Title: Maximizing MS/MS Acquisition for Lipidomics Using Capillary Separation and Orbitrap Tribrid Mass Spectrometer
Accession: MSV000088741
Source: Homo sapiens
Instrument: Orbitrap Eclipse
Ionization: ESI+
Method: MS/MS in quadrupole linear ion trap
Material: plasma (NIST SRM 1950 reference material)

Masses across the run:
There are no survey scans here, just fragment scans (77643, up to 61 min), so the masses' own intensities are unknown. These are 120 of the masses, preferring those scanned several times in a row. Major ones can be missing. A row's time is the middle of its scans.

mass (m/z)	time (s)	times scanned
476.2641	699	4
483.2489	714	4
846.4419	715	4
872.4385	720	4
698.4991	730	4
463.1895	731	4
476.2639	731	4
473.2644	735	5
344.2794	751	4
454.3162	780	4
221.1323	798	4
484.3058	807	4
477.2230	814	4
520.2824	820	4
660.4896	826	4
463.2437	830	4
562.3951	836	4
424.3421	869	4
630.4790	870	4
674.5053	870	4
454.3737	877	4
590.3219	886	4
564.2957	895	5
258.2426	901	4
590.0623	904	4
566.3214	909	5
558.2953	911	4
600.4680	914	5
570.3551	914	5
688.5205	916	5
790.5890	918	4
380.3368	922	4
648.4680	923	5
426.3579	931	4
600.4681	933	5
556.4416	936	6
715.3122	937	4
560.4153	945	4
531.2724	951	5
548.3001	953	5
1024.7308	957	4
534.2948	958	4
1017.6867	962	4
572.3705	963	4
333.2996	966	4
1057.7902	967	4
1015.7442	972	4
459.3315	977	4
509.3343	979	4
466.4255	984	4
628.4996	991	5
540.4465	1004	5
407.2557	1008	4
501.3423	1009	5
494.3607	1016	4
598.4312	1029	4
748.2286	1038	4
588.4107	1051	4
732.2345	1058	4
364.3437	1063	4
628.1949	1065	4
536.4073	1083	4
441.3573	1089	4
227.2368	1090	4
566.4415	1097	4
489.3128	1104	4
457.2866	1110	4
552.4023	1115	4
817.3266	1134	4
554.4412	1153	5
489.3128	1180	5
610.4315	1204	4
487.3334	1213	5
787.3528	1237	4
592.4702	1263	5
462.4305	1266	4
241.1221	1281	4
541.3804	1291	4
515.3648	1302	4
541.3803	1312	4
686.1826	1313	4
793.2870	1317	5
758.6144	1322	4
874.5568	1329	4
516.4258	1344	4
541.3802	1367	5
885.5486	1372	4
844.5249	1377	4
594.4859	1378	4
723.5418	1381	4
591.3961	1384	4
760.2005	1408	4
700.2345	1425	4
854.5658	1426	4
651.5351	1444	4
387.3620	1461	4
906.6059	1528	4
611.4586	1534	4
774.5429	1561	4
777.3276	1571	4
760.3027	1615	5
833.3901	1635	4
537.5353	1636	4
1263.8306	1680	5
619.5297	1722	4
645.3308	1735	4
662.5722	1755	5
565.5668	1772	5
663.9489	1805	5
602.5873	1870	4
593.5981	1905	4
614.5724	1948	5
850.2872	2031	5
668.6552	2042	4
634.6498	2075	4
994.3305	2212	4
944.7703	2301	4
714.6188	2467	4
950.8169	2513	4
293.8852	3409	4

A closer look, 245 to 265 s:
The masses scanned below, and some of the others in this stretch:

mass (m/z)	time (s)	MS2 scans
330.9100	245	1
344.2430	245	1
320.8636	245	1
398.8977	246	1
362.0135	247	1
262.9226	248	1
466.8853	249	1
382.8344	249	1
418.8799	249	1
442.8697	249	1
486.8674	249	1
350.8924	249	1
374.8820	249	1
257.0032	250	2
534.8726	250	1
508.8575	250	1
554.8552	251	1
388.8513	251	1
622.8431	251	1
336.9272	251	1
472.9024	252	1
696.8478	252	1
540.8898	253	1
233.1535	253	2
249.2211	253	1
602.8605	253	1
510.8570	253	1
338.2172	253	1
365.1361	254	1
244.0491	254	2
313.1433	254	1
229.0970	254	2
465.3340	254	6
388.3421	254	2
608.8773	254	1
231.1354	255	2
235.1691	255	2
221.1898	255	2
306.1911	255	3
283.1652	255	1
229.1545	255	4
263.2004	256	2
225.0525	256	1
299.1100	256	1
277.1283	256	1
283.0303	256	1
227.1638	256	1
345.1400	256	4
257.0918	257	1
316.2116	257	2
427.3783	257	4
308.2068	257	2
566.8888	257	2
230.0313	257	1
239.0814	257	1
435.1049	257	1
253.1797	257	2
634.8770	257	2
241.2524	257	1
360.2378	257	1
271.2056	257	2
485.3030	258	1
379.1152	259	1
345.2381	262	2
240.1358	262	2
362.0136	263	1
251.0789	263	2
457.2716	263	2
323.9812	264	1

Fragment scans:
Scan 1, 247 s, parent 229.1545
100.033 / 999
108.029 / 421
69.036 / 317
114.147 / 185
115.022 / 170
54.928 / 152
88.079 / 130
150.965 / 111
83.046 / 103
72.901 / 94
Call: Tentative composition C11H21N2O3+. This scan alone may not settle the call. Some main peaks are unassigned, so the spectrum may be mixed.

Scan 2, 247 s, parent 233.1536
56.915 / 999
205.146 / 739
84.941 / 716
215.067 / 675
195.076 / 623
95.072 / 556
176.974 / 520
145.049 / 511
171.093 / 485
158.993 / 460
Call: No confident match or formula.

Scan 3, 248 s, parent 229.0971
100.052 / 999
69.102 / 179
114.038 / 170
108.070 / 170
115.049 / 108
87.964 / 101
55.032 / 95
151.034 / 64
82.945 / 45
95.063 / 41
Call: Tentative composition C13H13N2O2+. Estimated probability 0.66.
Structure candidates for C13H12N2O2 [M+H]+, most likely first: Ozagrel, O=C(O)C=Cc1ccc(Cn2ccnc2)cc1: 0.18; none of these: 0.82

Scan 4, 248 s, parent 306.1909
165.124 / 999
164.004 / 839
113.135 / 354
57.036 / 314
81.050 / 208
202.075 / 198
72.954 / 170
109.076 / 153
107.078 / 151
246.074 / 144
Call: No confident match or formula.

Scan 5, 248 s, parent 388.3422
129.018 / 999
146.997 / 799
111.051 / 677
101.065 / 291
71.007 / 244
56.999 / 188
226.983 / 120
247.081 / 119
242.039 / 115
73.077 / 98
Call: Tentative composition C22H46NO4+. Some main peaks are unassigned, so the spectrum may be mixed.

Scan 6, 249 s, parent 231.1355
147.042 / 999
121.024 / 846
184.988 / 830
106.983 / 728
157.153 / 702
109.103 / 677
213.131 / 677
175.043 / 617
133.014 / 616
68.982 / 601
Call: Unassigned.

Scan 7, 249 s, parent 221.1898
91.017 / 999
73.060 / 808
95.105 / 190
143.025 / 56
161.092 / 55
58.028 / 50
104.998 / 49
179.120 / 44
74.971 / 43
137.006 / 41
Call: Tentative composition C15H25O+.

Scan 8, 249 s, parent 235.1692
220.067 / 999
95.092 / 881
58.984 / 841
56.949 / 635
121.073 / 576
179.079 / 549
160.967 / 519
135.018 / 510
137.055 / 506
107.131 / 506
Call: Tentative composition C15H23O2+. Some main peaks are unassigned, so the spectrum may be mixed.

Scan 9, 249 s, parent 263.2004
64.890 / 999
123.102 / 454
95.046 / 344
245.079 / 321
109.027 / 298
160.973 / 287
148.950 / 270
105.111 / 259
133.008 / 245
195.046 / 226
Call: Tentative composition C17H27O2+. Some main peaks are unassigned, so the spectrum may be mixed.

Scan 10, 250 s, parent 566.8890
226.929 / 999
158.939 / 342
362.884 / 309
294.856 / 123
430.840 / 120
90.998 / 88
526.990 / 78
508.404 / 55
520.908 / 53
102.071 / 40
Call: Ranked ion formulas (unconfirmed): C11H14BrClKN2O15+ 0.65. Top candidate: [M+K]+ of C11H14BrClN2O15.

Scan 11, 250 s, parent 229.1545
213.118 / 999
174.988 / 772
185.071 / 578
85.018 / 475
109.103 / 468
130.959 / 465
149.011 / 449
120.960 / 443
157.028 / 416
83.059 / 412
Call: Tentative composition C11H21N2O3+. This scan alone may not settle the call. Some main peaks are unassigned, so the spectrum may be mixed.

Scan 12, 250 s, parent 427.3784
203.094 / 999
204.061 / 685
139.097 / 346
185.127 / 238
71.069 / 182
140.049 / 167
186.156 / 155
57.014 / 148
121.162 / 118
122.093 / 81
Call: Ion formula C26H51O4+; adduct and structure open. This scan alone may not settle the call. Some main peaks are unassigned, so the spectrum may be mixed.

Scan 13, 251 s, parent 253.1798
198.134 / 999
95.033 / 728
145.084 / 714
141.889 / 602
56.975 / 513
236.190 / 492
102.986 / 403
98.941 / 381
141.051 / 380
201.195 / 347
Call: Unassigned.

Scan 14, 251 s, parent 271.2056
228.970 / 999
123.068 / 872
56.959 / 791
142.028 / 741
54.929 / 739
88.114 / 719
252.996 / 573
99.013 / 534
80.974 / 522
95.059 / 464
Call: Unassigned.

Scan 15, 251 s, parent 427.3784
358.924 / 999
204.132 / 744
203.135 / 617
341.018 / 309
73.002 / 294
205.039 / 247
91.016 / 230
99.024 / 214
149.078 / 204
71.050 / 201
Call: Ion formula C26H51O4+; adduct and structure open. This scan alone may not settle the call. Some main peaks are unassigned, so the spectrum may be mixed.

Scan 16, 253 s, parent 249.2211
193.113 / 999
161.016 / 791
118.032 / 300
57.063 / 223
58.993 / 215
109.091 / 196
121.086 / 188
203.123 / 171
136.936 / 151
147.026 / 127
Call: Not annotated.

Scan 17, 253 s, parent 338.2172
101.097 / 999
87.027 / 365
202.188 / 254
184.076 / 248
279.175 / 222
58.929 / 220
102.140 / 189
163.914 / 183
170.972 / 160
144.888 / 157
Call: Not annotated.

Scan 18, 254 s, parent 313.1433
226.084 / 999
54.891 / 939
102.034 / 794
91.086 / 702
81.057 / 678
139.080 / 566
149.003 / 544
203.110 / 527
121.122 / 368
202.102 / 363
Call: Not annotated.

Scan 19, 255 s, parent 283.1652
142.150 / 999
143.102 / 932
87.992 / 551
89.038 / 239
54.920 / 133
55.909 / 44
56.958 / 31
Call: Tentative composition C14H23N2O4+. This scan alone may not settle the call. Some main peaks are unassigned, so the spectrum may be mixed.

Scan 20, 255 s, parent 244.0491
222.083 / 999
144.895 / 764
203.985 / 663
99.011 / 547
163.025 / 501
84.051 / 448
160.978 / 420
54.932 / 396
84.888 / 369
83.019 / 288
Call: No annotation.

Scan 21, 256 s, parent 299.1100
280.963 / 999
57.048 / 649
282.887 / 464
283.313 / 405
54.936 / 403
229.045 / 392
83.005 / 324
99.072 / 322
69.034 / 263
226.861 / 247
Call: Tentative composition C12H20NaO7+. Another ion of the same compound would help confirm this.

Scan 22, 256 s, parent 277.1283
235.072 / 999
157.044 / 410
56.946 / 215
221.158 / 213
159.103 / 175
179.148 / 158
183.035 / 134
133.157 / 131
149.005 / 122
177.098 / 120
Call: Tentative composition C12H21O7+. Some main peaks are unassigned, so the spectrum may be mixed.

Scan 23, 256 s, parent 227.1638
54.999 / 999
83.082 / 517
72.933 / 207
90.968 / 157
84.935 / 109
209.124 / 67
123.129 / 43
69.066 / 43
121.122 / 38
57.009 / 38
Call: Ion formula C13H23O3+; adduct and structure open. This scan alone may not settle the call. Some main peaks are unassigned, so the spectrum may be mixed.

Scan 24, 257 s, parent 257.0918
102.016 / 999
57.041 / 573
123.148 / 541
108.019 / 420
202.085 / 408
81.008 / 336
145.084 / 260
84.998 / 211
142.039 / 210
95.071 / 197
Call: Not annotated.

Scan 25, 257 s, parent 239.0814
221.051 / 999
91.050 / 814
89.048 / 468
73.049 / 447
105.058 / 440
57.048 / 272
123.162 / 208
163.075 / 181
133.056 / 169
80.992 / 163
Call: Unknown.

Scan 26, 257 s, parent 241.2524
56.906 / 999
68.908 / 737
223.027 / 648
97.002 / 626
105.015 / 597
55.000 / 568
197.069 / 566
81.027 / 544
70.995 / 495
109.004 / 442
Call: Tentative composition C16H33O+. Some main peaks are unassigned, so the spectrum may be mixed.

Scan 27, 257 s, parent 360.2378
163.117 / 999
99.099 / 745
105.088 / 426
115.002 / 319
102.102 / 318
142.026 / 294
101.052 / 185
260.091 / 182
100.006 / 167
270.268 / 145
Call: Unknown.

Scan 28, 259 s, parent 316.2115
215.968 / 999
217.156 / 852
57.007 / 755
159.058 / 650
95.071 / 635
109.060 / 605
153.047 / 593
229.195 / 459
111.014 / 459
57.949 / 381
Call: Tentative composition C16H30NO5+. This scan alone may not settle the call. Some main peaks are unassigned, so the spectrum may be mixed.

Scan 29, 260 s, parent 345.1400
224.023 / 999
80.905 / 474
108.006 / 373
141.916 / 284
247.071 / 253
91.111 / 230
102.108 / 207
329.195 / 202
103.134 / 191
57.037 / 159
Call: Unassigned.

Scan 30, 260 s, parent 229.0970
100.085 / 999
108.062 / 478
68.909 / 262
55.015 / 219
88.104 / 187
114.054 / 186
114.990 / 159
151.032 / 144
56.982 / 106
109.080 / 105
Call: Unknown.

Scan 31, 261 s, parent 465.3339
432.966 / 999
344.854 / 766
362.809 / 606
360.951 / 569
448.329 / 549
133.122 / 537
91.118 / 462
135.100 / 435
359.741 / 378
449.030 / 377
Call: Tentative composition C26H50KO4+. Another ion of the same compound would help confirm this. Some main peaks are unassigned, so the spectrum may be mixed.

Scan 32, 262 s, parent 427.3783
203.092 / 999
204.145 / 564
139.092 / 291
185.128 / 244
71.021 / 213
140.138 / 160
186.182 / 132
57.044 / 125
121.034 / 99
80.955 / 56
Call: Ion formula C26H51O4+; adduct and structure open. This scan alone may not settle the call. Some main peaks are unassigned, so the spectrum may be mixed.

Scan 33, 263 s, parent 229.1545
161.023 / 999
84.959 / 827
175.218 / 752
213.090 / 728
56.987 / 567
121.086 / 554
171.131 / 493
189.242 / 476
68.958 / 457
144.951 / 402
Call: Tentative composition C11H21N2O3+. This scan alone may not settle the call. Some main peaks are unassigned, so the spectrum may be mixed.

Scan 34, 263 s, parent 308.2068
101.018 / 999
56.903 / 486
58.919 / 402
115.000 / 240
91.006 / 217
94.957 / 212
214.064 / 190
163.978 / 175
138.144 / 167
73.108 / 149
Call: Unassigned.

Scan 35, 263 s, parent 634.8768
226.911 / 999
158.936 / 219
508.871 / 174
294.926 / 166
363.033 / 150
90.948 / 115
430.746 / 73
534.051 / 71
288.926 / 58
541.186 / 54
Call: Likely salt cluster ion. Estimated probability 0.65.

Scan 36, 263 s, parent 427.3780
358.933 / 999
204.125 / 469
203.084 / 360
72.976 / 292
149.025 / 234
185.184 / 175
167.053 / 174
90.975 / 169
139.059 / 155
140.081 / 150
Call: Ion formula C26H51O4+; adduct and structure open. This scan alone may not settle the call. Some main peaks are unassigned, so the spectrum may be mixed.

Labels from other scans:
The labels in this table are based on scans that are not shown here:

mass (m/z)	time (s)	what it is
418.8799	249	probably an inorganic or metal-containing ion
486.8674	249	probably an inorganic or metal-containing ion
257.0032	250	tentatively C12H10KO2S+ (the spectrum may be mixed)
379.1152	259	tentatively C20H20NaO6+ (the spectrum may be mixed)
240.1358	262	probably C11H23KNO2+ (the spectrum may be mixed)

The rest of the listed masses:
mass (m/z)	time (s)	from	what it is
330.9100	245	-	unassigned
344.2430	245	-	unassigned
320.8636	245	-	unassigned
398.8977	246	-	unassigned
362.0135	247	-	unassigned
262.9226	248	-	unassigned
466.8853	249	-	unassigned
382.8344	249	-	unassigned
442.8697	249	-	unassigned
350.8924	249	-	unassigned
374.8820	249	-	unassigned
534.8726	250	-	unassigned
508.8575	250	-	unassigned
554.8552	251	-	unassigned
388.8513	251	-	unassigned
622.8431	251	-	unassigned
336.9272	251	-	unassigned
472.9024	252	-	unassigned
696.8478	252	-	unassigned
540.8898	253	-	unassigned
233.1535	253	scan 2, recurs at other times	unassigned (perhaps background, or a peak's tail)
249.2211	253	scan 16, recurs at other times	unassigned (perhaps background, or a peak's tail)
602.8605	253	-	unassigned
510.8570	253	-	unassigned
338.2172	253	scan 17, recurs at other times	unassigned (perhaps background, or a peak's tail)
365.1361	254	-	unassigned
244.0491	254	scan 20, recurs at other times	unassigned (perhaps background, or a peak's tail)
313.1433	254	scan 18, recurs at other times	unassigned (perhaps background, or a peak's tail)
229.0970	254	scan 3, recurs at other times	tentatively C13H13N2O2+ (perhaps background, or a peak's tail)
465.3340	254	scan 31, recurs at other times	tentatively C26H50KO4+ (the spectrum may be mixed) (perhaps background, or a peak's tail)
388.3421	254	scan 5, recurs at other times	tentatively C22H46NO4+ (the spectrum may be mixed) (perhaps background, or a peak's tail)
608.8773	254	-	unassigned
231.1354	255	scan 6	unassigned
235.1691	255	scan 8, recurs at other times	tentatively C15H23O2+ (the spectrum may be mixed) (perhaps background, or a peak's tail)
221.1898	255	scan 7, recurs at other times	tentatively C15H25O+ (perhaps background, or a peak's tail)
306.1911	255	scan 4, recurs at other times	unassigned (perhaps background, or a peak's tail)
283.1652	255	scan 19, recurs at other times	tentatively C14H23N2O4+ (the spectrum may be mixed) (perhaps background, or a peak's tail)
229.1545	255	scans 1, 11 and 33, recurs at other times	tentatively C11H21N2O3+ (the spectrum may be mixed) (perhaps background, or a peak's tail)
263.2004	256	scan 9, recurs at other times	tentatively C17H27O2+ (the spectrum may be mixed) (perhaps background, or a peak's tail)
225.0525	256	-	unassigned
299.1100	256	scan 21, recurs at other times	tentatively C12H20NaO7+ (perhaps background, or a peak's tail)
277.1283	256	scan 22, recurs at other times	tentatively C12H21O7+ (the spectrum may be mixed) (perhaps background, or a peak's tail)
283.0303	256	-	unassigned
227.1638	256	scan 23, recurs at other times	probably C13H23O3+ (the spectrum may be mixed) (perhaps background, or a peak's tail)
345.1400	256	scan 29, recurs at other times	unassigned (perhaps background, or a peak's tail)
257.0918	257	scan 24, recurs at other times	unassigned (perhaps background, or a peak's tail)
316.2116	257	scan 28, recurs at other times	tentatively C16H30NO5+ (the spectrum may be mixed) (perhaps background, or a peak's tail)
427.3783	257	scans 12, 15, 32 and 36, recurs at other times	probably C26H51O4+ (the spectrum may be mixed) (perhaps background, or a peak's tail)
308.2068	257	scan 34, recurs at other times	unassigned (perhaps background, or a peak's tail)
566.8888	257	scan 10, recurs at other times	unassigned (perhaps background, or a peak's tail)
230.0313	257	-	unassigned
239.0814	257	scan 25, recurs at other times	unassigned (perhaps background, or a peak's tail)
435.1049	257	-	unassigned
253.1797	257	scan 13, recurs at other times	unassigned (perhaps background, or a peak's tail)
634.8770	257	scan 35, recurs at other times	probably a salt cluster ion (perhaps background, or a peak's tail)
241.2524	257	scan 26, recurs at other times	tentatively C16H33O+ (the spectrum may be mixed) (perhaps background, or a peak's tail)
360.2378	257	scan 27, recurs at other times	unassigned (perhaps background, or a peak's tail)
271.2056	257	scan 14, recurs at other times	unassigned (perhaps background, or a peak's tail)
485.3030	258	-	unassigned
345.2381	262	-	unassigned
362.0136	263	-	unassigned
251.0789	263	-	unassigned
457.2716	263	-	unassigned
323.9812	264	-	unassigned